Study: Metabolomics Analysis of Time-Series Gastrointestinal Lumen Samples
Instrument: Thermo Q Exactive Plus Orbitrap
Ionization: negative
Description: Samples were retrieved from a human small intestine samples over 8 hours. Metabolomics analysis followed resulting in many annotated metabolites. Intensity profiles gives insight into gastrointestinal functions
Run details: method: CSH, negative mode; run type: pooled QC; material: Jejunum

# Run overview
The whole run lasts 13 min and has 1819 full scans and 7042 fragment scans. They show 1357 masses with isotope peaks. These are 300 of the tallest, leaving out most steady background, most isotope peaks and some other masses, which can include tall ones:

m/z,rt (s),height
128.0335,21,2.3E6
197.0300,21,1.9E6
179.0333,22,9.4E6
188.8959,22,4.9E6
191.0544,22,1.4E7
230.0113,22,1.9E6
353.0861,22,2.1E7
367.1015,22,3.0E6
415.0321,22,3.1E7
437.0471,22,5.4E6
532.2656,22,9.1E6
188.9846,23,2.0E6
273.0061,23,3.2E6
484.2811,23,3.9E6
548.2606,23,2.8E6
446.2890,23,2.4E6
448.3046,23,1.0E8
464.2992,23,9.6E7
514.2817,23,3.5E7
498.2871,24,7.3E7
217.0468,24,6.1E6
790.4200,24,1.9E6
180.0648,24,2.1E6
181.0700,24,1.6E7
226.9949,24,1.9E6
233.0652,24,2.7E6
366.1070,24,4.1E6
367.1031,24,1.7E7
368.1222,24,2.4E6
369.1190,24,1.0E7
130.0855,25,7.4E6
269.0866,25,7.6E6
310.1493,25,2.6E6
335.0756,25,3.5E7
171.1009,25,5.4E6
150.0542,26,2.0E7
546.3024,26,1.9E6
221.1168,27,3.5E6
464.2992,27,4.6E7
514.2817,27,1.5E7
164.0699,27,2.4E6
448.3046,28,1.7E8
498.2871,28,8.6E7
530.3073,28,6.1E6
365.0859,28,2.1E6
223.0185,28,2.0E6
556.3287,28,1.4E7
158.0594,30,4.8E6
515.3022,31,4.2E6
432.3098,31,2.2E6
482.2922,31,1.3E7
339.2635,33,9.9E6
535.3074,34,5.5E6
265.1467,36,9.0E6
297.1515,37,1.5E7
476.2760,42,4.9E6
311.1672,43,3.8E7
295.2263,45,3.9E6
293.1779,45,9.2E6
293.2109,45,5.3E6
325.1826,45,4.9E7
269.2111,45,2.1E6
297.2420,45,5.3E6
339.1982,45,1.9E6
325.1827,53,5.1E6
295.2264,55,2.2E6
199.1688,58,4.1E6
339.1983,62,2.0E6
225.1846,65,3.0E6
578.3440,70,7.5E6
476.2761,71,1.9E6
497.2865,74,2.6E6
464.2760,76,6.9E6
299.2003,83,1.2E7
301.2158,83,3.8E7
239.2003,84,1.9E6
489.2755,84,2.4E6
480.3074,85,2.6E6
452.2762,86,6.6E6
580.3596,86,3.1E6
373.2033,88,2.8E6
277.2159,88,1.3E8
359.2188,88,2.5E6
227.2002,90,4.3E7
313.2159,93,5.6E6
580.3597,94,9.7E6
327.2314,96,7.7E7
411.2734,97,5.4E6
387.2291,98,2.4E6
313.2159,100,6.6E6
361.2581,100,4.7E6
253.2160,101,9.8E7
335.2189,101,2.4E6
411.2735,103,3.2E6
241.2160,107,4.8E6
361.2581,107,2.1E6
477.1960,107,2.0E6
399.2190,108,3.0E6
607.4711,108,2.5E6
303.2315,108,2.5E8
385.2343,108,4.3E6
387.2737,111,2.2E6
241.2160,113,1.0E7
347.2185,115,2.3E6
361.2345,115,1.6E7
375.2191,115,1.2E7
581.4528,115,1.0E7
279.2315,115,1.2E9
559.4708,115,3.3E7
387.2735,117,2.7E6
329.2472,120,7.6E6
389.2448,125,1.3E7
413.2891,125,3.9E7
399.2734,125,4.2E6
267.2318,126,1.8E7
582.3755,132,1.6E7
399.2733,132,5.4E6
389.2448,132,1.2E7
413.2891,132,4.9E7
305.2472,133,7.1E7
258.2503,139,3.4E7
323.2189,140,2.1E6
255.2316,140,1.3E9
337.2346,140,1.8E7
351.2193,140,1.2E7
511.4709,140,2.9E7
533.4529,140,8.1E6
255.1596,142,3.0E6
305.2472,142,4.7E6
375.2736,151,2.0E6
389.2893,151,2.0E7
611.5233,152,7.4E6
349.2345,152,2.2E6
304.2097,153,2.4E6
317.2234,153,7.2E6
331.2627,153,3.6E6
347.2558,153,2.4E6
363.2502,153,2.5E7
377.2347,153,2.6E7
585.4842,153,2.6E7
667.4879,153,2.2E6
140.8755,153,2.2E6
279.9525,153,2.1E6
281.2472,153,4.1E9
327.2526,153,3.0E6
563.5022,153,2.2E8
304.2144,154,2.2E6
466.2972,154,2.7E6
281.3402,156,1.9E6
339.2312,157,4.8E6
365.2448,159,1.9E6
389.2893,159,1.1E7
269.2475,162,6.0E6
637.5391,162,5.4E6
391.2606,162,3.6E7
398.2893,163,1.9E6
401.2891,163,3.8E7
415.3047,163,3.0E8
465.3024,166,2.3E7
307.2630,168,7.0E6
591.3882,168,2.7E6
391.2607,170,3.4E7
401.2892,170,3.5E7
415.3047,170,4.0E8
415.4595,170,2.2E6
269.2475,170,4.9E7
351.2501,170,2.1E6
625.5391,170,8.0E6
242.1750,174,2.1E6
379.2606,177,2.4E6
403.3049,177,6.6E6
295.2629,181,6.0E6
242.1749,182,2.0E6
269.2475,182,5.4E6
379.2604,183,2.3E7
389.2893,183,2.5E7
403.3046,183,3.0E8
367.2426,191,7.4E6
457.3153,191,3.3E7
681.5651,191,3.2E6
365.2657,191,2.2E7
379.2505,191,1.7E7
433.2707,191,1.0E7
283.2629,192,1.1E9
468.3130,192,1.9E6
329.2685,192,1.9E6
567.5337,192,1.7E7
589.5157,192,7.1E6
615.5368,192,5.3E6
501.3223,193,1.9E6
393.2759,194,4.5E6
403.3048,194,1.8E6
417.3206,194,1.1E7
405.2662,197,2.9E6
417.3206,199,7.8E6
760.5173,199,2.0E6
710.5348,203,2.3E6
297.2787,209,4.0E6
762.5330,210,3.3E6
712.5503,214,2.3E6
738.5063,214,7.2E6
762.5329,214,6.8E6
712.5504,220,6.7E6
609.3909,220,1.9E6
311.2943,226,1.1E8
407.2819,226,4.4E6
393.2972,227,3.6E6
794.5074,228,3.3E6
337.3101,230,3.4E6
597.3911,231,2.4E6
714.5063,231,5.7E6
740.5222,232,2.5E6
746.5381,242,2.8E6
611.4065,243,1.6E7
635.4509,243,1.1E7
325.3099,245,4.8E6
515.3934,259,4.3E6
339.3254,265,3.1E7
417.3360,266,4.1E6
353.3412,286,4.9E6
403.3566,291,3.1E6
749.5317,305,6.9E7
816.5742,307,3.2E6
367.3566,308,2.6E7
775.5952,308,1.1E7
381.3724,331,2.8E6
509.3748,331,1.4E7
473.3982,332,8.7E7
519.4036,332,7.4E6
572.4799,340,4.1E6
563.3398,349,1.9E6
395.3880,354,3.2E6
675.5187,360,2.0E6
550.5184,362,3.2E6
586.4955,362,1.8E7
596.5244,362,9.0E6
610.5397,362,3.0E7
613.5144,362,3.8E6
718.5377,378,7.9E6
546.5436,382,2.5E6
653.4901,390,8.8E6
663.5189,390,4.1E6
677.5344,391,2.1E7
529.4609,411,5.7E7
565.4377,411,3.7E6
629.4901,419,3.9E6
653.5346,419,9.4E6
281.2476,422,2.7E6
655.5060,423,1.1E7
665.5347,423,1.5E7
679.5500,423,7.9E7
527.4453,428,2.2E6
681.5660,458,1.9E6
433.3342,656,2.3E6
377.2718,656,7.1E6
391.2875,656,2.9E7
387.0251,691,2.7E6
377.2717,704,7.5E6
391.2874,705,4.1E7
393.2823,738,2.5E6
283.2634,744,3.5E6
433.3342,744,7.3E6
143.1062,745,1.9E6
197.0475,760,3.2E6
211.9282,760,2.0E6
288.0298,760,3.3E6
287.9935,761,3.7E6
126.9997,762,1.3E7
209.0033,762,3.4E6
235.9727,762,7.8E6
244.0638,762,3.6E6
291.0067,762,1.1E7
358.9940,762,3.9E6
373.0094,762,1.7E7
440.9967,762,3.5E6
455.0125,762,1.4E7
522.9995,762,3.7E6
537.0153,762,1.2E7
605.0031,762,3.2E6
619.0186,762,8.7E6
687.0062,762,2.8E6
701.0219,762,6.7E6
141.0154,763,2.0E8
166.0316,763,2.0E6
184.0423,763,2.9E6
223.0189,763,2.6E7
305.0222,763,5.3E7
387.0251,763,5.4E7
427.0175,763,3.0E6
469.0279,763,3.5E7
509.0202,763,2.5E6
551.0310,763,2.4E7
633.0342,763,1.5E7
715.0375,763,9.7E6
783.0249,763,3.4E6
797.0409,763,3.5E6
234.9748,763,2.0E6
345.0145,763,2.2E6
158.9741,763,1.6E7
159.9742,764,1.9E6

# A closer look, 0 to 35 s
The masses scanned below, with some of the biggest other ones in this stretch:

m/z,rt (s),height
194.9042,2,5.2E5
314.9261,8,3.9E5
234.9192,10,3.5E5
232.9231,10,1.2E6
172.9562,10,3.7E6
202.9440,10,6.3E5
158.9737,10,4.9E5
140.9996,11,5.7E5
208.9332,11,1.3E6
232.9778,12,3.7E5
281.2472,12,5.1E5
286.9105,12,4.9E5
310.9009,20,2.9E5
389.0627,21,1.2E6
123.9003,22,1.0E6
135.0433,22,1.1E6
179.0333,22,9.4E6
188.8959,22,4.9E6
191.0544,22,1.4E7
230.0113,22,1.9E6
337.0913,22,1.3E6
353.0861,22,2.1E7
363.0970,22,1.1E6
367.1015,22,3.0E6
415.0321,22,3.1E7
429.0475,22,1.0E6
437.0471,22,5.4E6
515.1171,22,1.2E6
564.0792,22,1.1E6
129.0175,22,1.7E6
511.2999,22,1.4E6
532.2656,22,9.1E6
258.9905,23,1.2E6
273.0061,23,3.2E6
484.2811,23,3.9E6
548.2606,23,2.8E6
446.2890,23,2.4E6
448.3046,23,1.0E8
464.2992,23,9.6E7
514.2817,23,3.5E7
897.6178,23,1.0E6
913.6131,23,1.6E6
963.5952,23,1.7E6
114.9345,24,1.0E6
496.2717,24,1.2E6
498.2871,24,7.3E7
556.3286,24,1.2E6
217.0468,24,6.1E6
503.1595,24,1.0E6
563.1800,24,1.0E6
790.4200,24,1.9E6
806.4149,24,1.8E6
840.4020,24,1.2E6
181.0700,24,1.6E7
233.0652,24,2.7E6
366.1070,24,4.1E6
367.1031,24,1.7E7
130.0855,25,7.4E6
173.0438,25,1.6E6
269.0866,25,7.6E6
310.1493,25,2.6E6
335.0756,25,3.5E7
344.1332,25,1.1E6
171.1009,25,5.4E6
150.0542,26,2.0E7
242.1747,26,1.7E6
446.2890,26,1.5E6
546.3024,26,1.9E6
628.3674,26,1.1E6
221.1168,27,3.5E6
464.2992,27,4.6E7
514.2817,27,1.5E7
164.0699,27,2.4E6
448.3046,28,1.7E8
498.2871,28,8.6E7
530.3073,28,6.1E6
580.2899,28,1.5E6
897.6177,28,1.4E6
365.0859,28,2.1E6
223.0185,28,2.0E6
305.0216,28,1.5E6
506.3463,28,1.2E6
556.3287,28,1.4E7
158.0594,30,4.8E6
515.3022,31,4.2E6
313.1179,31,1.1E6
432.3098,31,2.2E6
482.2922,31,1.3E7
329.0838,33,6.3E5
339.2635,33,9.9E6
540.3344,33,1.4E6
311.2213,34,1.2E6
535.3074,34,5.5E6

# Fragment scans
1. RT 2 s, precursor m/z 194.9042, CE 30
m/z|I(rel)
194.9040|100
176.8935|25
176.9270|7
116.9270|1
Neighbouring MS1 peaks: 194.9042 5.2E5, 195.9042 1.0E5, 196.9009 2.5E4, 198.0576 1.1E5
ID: Likely inorganic or metal-containing ion. (p = 0.80)

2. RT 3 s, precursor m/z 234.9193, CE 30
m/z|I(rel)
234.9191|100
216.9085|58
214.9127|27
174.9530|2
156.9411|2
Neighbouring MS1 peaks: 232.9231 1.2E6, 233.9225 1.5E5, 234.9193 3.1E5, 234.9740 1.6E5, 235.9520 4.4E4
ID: Neutral losses: H2O to 216.9085, HF to 214.9127.

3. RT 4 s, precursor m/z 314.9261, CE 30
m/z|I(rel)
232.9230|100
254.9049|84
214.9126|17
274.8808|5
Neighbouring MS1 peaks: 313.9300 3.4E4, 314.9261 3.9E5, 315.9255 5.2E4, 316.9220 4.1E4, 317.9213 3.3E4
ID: Likely inorganic or metal-containing ion. (p = 0.80)

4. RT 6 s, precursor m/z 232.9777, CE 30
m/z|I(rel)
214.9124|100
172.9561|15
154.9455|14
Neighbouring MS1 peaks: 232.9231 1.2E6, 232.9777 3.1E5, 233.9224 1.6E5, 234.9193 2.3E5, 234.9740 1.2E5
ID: Likely inorganic or metal-containing ion. (p = 0.80) The spectrum may be mixed.

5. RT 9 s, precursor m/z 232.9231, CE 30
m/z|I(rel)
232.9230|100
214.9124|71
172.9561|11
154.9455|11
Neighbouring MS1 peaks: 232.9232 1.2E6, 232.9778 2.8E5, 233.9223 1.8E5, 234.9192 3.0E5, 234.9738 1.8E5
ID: Likely inorganic or metal-containing ion. (p = 0.80)

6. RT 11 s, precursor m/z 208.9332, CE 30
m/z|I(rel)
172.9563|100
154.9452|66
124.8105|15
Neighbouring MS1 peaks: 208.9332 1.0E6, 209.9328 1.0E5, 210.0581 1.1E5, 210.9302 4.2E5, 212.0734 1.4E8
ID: Likely formula C7H5Cl3O ([M-H]-, ion C7H4Cl3O-). A better scan would help confirm this. (p = 0.82).
Annotated peaks: 172.9563 C7H3Cl2O-

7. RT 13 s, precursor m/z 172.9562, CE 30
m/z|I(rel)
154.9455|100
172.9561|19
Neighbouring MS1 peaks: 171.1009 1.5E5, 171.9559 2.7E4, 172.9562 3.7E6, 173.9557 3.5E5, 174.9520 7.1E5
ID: Ion formula probably C7H3Cl2O-. May be an in-source fragment. (p = 0.88)

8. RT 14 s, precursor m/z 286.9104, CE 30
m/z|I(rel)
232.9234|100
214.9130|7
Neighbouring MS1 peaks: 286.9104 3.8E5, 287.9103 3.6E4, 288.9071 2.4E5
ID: Likely metal adduct ion. (p = 0.62)

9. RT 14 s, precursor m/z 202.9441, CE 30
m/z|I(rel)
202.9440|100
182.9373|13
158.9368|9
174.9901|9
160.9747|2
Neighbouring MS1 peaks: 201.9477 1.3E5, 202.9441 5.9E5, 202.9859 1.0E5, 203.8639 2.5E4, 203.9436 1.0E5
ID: Likely inorganic or metal-containing ion. (p = 0.80)

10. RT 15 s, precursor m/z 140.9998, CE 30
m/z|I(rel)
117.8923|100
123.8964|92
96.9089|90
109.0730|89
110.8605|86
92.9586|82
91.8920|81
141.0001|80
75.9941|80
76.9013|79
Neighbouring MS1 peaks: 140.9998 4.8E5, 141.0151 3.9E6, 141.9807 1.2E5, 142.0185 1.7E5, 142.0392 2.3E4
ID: Likely inorganic or metal-containing ion. (p = 0.65) The spectrum may be mixed.

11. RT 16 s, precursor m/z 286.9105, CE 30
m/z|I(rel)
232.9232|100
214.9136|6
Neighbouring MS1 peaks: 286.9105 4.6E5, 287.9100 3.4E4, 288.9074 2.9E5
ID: Likely metal adduct ion. (p = 0.62)

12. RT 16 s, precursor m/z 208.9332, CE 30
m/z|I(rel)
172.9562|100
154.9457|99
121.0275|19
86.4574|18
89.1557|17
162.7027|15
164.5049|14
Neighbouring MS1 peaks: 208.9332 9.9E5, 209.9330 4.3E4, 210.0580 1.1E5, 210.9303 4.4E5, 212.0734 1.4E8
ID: Likely formula C7H5Cl3O ([M-H]-, ion C7H4Cl3O-). A better scan would help confirm this. (p = 0.82).
Annotated peaks: 172.9562 C7H3Cl2O-

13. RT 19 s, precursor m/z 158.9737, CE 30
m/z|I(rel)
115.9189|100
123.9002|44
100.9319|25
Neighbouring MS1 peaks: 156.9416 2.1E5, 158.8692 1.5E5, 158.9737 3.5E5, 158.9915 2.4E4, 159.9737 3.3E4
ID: Likely inorganic or metal-containing ion. (p = 0.80)

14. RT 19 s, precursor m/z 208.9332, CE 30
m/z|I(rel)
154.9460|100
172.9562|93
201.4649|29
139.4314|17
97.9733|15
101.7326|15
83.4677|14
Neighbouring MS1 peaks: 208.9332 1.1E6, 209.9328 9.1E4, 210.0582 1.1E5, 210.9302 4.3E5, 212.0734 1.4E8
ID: Likely formula C7H5Cl3O ([M-H]-, ion C7H4Cl3O-). A better scan would help confirm this. (p = 0.77).
Annotated peaks: 172.9562 C7H3Cl2O-

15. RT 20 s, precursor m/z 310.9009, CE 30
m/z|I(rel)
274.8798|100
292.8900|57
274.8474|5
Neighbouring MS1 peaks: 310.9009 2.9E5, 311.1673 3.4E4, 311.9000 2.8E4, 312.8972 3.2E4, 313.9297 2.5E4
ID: Likely inorganic or metal-containing ion. (p = 0.65)

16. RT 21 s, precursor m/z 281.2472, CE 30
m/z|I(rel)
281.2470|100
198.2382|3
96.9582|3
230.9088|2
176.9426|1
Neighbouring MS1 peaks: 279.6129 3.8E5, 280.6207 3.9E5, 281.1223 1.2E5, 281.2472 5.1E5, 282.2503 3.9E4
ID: Ion formula probably C18H33O2-.

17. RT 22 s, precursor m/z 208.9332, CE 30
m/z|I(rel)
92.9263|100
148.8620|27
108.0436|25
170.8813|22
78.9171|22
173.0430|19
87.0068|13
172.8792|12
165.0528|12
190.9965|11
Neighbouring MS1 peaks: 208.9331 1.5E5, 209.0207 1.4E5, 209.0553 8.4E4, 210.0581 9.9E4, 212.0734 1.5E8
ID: Likely inorganic or metal-containing ion. (p = 0.80) The spectrum may be mixed.

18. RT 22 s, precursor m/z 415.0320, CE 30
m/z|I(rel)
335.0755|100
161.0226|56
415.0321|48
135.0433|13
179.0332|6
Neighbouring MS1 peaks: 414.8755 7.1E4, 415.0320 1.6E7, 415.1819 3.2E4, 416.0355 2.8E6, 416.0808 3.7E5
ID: Ion formula probably C16H15O11S-. (p = 0.58).
Annotated peaks: 161.0226 C9H5O3-; 179.0332 C9H7O4-; 335.0755 C16H15O8-; 415.0321 precursor
Candidates for C16H16O11S [M-H]-, with the chance of each: O=C(C=Cc1ccc(O)c(O)c1)OC1CC(C(=O)O)=CC(O)C1OS(=O)(=O)O 27%; none of these 73%

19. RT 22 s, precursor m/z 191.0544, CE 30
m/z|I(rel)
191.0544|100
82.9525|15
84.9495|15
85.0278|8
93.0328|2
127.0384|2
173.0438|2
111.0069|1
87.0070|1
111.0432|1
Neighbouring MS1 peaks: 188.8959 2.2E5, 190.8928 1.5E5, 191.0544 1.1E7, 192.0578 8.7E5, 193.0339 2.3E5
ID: Ion formula probably C7H11O6-.

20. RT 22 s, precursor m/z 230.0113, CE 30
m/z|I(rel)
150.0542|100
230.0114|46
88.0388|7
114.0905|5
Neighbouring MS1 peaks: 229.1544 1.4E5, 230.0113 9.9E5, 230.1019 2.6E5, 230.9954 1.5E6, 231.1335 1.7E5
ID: Likely formula C8H9NO5S ([M-H]-, ion C8H8NO5S-). A better scan would help confirm this. (p = 0.89).
Annotated peaks: 150.0542 C8H8NO2-; 230.0114 precursor
Candidates for C8H9NO5S [M-H]-, with the chance of each: Paracetamol sulfate, CC(=O)Nc1ccc(OS(=O)(=O)O)cc1 9%; Benzeneacetamide-4-O-sulphate, NC(=O)Cc1ccc(OS(=O)(=O)O)cc1 3%; none of these 88%

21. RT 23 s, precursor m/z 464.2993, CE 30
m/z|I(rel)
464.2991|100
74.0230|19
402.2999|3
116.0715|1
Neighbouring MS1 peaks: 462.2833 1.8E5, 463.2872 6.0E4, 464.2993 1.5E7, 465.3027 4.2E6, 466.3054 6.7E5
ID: Composition C26H42NO6-; not identified further.

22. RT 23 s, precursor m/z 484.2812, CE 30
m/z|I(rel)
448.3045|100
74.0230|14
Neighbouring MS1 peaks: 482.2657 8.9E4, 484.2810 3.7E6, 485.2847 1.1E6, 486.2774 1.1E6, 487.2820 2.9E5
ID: [M+Cl]- of C26H43NO5; probably Glycoursodeoxycholic acid, CC(CCC(=O)NCC(=O)O)C1CCC2C3C(O)CC4CC(O)CCC4(C)C3CCC12C or a near isomer. (p = 0.77).
Annotated peaks: 448.3045 C26H42NO5-
Candidates for C26H43NO5 [M+Cl]-, with the chance of each: Glycoursodeoxycholic acid, CC(CCC(=O)NCC(=O)O)C1CCC2C3C(O)CC4CC(O)CCC4(C)C3CCC12C 26%; Glycohyodeoxycholic acid, CC(CCC(=O)NCC(=O)O)C1CCC2C3CC(O)C4CC(O)CCC4(C)C3CCC12C 9%; glycodeoxycholic acid, CC(CCC(=O)NCC(=O)O)C1CCC2C3CCC4CC(O)CCC4(C)C3CC(O)C12C 9%; none of these 56%

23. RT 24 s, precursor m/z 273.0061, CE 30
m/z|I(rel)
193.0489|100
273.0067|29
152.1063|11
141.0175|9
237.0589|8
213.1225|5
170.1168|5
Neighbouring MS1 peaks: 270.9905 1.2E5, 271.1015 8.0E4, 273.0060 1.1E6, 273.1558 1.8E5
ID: Neutral losses: SO3 to 193.0489. Ranked ion formulas (unconfirmed): C10H9O7S- 0.22.

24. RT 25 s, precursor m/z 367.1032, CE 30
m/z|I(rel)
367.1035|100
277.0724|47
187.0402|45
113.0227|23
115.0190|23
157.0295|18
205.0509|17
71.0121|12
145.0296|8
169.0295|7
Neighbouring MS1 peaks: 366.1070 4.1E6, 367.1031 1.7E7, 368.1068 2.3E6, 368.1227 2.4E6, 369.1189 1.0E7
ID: Neutral losses: C6H10O5 to 205.0509, C6H12O6 to 187.0402.

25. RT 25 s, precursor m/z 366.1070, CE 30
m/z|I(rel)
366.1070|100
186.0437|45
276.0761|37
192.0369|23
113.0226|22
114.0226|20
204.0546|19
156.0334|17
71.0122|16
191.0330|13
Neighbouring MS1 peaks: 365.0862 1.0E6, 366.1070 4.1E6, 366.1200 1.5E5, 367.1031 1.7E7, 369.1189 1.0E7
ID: Neutral losses: C6H10O5 to 204.0546, C6H12O6 to 186.0437.

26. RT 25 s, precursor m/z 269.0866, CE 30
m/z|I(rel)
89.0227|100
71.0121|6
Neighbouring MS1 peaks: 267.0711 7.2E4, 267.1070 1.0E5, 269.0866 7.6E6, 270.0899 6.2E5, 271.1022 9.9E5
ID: Composition C9H17O9-; not identified further. A better scan would help confirm this. Some main peaks are unassigned, so the spectrum may be mixed.

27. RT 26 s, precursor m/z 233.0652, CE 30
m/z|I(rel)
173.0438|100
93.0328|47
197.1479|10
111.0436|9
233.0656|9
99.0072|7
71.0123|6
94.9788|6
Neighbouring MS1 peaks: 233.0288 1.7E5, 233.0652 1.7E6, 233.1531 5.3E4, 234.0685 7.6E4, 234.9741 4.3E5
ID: Ion formula probably C9H13O7-. (p = 0.90).
Annotated peaks: 99.0072 C4H3O3-; 111.0436 C6H7O2-; 173.0438 C7H9O5-; 233.0656 precursor

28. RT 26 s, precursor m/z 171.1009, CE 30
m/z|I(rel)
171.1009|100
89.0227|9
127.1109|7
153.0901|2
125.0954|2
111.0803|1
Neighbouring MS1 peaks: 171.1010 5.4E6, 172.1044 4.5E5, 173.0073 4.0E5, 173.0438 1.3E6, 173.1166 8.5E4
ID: Neutral losses: H2O to 153.0901, CO2 to 127.1109, CH2O2 to 125.0954.

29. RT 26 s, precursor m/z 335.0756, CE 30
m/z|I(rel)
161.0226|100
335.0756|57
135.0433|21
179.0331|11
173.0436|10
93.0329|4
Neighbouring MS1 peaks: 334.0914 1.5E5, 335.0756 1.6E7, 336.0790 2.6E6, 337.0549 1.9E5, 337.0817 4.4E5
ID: Likely formula C16H16O8 ([M-H]-, ion C16H15O8-). (p = 0.87). Likely class: Cinnamic acids and derivatives.
Annotated peaks: 161.0226 C9H5O3-; 173.0436 C7H9O5-; 179.0331 C9H7O4-; 335.0756 precursor
Candidates for C16H16O8 [M-H]-, with the chance of each: 3-Caffeoylquinic acid lactone, O=C(C=Cc1ccc(O)c(O)c1)OC1CC2(O)CC(OC2=O)C1O 10%; 4-Caffeoyl-1,5-quinide, O=C(C=Cc1ccc(O)c(O)c1)OC1C(O)CC2(O)CC1OC2=O 9%; 4-o-caffeoylshikimic acid, O=C(C=Cc1ccc(O)c(O)c1)OC1C(O)C=C(C(=O)O)CC1O 4%; Dactylifric acid, O=C(C=Cc1ccc(O)c(O)c1)OC1C=C(C(=O)O)CC(O)C1O 4%; O=C(C=Cc1ccc(O)c(O)c1)OC1CC2(O)CC(O)C1OC2=O 3%; none of these 70%

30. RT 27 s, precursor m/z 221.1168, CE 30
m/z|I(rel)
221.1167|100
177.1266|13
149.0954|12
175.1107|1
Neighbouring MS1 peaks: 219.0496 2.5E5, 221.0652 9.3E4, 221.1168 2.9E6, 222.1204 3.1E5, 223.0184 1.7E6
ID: Likely formula C13H18O3 ([M-H]-, ion C13H17O3-). A better scan would help confirm this. (p = 0.86).
Annotated peaks: 149.0954 C10H13O-; 177.1266 C12H17O-; 221.1167 precursor
Candidates for C13H18O3 [M-H]-, with the chance of each: 2-Hydroxyibuprofen, CC(C(=O)O)c1ccc(CC(C)(C)O)cc1 26%; none of these 74%

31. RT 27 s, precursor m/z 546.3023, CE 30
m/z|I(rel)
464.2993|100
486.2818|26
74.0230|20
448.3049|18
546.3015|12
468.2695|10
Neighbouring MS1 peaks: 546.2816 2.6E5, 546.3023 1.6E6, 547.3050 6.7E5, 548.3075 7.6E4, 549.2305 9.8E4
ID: Ion formula probably C28H43F3NO6-. This ion alone may not settle the call. (p = 0.89).
Annotated peaks: 464.2993 C26H42NO6-; 468.2695 C26H37F3NO3-; 486.2818 C26H39F3NO4-; 546.3015 precursor

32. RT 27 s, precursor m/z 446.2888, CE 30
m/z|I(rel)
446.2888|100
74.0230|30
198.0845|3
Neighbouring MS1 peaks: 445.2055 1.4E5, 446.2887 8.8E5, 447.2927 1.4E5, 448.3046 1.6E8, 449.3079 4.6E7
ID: Ion formula probably C26H40NO5-.

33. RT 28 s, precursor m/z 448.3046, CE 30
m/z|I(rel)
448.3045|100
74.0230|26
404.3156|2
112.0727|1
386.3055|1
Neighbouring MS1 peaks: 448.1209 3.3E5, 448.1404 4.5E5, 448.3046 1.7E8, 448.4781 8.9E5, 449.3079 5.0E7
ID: Composition C26H42NO5-; not identified further. A better scan would help confirm this.

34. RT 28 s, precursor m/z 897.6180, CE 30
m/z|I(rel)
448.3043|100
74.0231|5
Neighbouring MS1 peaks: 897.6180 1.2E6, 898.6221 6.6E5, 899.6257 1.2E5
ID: Comes out with scan 33, and the two masses fit one molecule, C26H43NO5, as [M-H]- there and [2M-H]- here. So this ion is probably C52H85N2O10-.
Annotated peaks: 448.3043 C26H42NO5-

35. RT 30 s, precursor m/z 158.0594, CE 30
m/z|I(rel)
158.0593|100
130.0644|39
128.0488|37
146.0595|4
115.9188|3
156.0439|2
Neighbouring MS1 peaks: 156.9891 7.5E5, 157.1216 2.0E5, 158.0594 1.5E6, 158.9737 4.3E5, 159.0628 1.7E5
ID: Neutral losses: CO to 130.0644, CH2O to 128.0488.

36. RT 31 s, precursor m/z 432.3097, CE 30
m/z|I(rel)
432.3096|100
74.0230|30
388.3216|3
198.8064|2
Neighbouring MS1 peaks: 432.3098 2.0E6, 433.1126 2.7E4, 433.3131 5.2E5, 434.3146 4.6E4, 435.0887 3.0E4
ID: Likely Glycolithocholic acid, CC(CCC(=O)NCC(=O)O)C1CCC2C3CCC4CC(O)CCC4(C)C3CCC12C (C26H43NO4, [M-H]-).

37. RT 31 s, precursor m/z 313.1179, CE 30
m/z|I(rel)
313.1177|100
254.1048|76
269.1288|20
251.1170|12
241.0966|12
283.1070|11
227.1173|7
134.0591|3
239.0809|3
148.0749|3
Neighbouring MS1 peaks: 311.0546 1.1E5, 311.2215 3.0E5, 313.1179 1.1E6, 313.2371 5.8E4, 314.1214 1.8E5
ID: Neutral losses: CH2O to 283.1070. Ranked ion formulas (unconfirmed): C17H17N2O4- 0.85. The first would be C17H18N2O4 as [M-H]-. If C17H17N2O4-: assigned ions: 283.1070 C16H15N2O3-, 269.1288 C16H17N2O2-, 251.1170 C16H15N2O-, 241.0966 C14H13N2O2-, 239.0809 C14H11N2O2-, 227.1173 C14H15N2O-, 148.0749 C9H10NO-.

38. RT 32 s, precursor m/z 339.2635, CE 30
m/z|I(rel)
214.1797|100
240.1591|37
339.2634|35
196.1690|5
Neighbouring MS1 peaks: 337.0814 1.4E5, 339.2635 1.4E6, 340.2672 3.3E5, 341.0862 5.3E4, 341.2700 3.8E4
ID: [M-H]- of C19H36N2O3; probably CUDA (internal standard), O=C(O)CCCCCCCCCCCNC(=O)NC1CCCCC1 or a near isomer. (p = 0.75).
Annotated peaks: 196.1690 C12H22NO-; 214.1797 C12H24NO2-; 240.1591 C13H22NO3-; 339.2634 precursor

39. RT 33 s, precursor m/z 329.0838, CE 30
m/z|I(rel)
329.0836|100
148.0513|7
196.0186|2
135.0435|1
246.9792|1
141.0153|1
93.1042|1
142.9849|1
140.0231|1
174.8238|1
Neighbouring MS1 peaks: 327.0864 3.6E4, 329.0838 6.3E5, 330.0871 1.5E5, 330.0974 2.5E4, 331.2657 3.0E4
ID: Ion formula probably C18H17O4S-. (p = 0.72).
Annotated peaks: 135.0435 C8H7O2-; 148.0513 C9H8O2-•; 196.0186 C9H8O3S-•; 329.0836 precursor
Candidates for C18H18O4S [M-H]-, with the chance of each: 4,4'-Sulfonylbis[2-(prop-2-en-1-yl)phenol], C=CCc1cc(S(=O)(=O)c2ccc(O)c(CC=C)c2)ccc1O 25%; C=CCc1cc(S(=O)(=O)c2ccc(O)c(C=CC)c2)ccc1O 10%; C=CCc1c(O)cccc1S(=O)(=O)c1cccc(O)c1CC=C 4%; none of these 61%

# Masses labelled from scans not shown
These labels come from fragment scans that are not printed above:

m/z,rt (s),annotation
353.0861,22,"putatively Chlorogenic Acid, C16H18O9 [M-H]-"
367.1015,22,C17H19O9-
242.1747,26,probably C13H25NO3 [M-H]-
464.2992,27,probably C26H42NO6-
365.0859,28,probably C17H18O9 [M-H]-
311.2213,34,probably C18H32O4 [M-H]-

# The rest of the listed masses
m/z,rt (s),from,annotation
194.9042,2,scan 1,probably an inorganic or metal-containing ion
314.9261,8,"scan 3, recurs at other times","probably an inorganic or metal-containing ion (perhaps background, or a peak's tail)"
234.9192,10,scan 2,unknown
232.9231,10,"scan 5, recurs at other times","probably an inorganic or metal-containing ion (perhaps background, or a peak's tail)"
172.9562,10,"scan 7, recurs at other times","tentatively C7H3Cl2O- (perhaps background, or a peak's tail)"
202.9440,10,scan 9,probably an inorganic or metal-containing ion
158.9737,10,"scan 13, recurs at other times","probably an inorganic or metal-containing ion (perhaps background, or a peak's tail)"
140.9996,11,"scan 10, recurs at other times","probably an inorganic or metal-containing ion (perhaps background, or a peak's tail)"
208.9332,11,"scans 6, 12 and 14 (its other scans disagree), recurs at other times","probably C7H5Cl3O [M-H]- (perhaps background, or a peak's tail)"
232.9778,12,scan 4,probably an inorganic or metal-containing ion
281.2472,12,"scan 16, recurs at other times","tentatively C18H33O2- (perhaps background, or a peak's tail)"
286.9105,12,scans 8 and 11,probably a metal adduct ion
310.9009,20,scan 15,probably an inorganic or metal-containing ion
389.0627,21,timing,probably [M+Cl]- of the molecule that gives 353.0861 (putatively Chlorogenic Acid)
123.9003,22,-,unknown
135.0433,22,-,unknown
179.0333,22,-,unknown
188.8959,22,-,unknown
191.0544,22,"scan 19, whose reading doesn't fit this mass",unknown
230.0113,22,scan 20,probably C8H9NO5S [M-H]-
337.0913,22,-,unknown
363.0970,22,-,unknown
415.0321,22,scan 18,tentatively C16H15O11S-
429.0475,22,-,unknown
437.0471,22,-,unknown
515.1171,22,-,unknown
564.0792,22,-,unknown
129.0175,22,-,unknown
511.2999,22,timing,probably [M+NO3]- of the molecule that gives 484.2811 (likely Glycoursodeoxycholic acid or an isomer)
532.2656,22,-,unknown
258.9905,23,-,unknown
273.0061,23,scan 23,unknown
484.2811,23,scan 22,"likely Glycoursodeoxycholic acid or an isomer, C26H43NO5 [M+Cl]-"
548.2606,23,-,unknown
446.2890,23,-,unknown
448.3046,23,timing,probably [M-H]- of the molecule that gives 484.2811 (likely Glycoursodeoxycholic acid or an isomer)
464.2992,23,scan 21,probably C26H42NO6-
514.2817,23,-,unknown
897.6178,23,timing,probably [2M-H]- of the molecule that gives 484.2811 (likely Glycoursodeoxycholic acid or an isomer)
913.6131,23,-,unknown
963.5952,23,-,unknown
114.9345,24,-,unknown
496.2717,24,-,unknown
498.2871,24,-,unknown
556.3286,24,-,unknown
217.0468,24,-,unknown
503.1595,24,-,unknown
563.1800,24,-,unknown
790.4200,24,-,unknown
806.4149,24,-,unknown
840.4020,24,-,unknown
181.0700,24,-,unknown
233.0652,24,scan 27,tentatively C9H13O7-
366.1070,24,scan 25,unknown
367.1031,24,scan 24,unknown
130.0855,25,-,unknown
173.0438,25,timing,probably an in-source fragment of the molecule that gives 335.0756 (C16H16O8)
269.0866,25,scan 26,probably C9H17O9- (the spectrum may be mixed)
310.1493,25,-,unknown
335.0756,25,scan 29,probably C16H16O8 [M-H]-
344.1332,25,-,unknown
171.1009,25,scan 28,unknown
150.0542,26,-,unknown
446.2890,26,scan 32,tentatively C26H40NO5-
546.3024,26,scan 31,tentatively C28H43F3NO6-
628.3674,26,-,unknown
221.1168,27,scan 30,probably C13H18O3 [M-H]-
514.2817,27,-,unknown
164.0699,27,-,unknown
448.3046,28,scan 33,"probably C26H42NO5-, which with 530.3073 and 897.6177 fits [M-H]- of C26H43NO5"
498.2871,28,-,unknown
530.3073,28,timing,probably [M-H+CH3COONa]- of the molecule that gives 448.3046 (C26H43NO5)
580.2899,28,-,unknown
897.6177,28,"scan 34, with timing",probably [2M-H]- of the molecule that gives 448.3046 (C26H43NO5)
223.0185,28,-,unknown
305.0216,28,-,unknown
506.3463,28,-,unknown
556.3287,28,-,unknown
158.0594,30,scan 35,unknown
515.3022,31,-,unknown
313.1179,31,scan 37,unknown
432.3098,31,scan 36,"likely Glycolithocholic acid, C26H43NO4 [M-H]-"
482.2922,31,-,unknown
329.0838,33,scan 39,tentatively C18H17O4S-
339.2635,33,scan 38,"likely CUDA (internal standard) or an isomer, C19H36N2O3 [M-H]-, often an added standard"
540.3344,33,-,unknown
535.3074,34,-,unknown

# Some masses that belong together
- At 22 s, 2 masses probably come from one molecule, putatively Chlorogenic Acid (C16H18O9): 353.0861 [M-H]- and 389.0627 [M+Cl]-.
- At 23 s, 4 masses probably come from one molecule, likely Glycoursodeoxycholic acid or an isomer (C26H43NO5): 484.2811 [M+Cl]-, 448.3046 [M-H]-, 511.2999 [M+NO3]- and 897.6178 [2M-H]-.
- At 25 s, 2 masses probably come from one molecule, C16H16O8: 335.0756 [M-H]- and 173.0438 fragment.
- At 28 s, 3 masses probably come from one molecule, C26H43NO5: 448.3046 [M-H]-, 530.3073 [M-H+CH3COONa]- and 897.6177 [2M-H]-.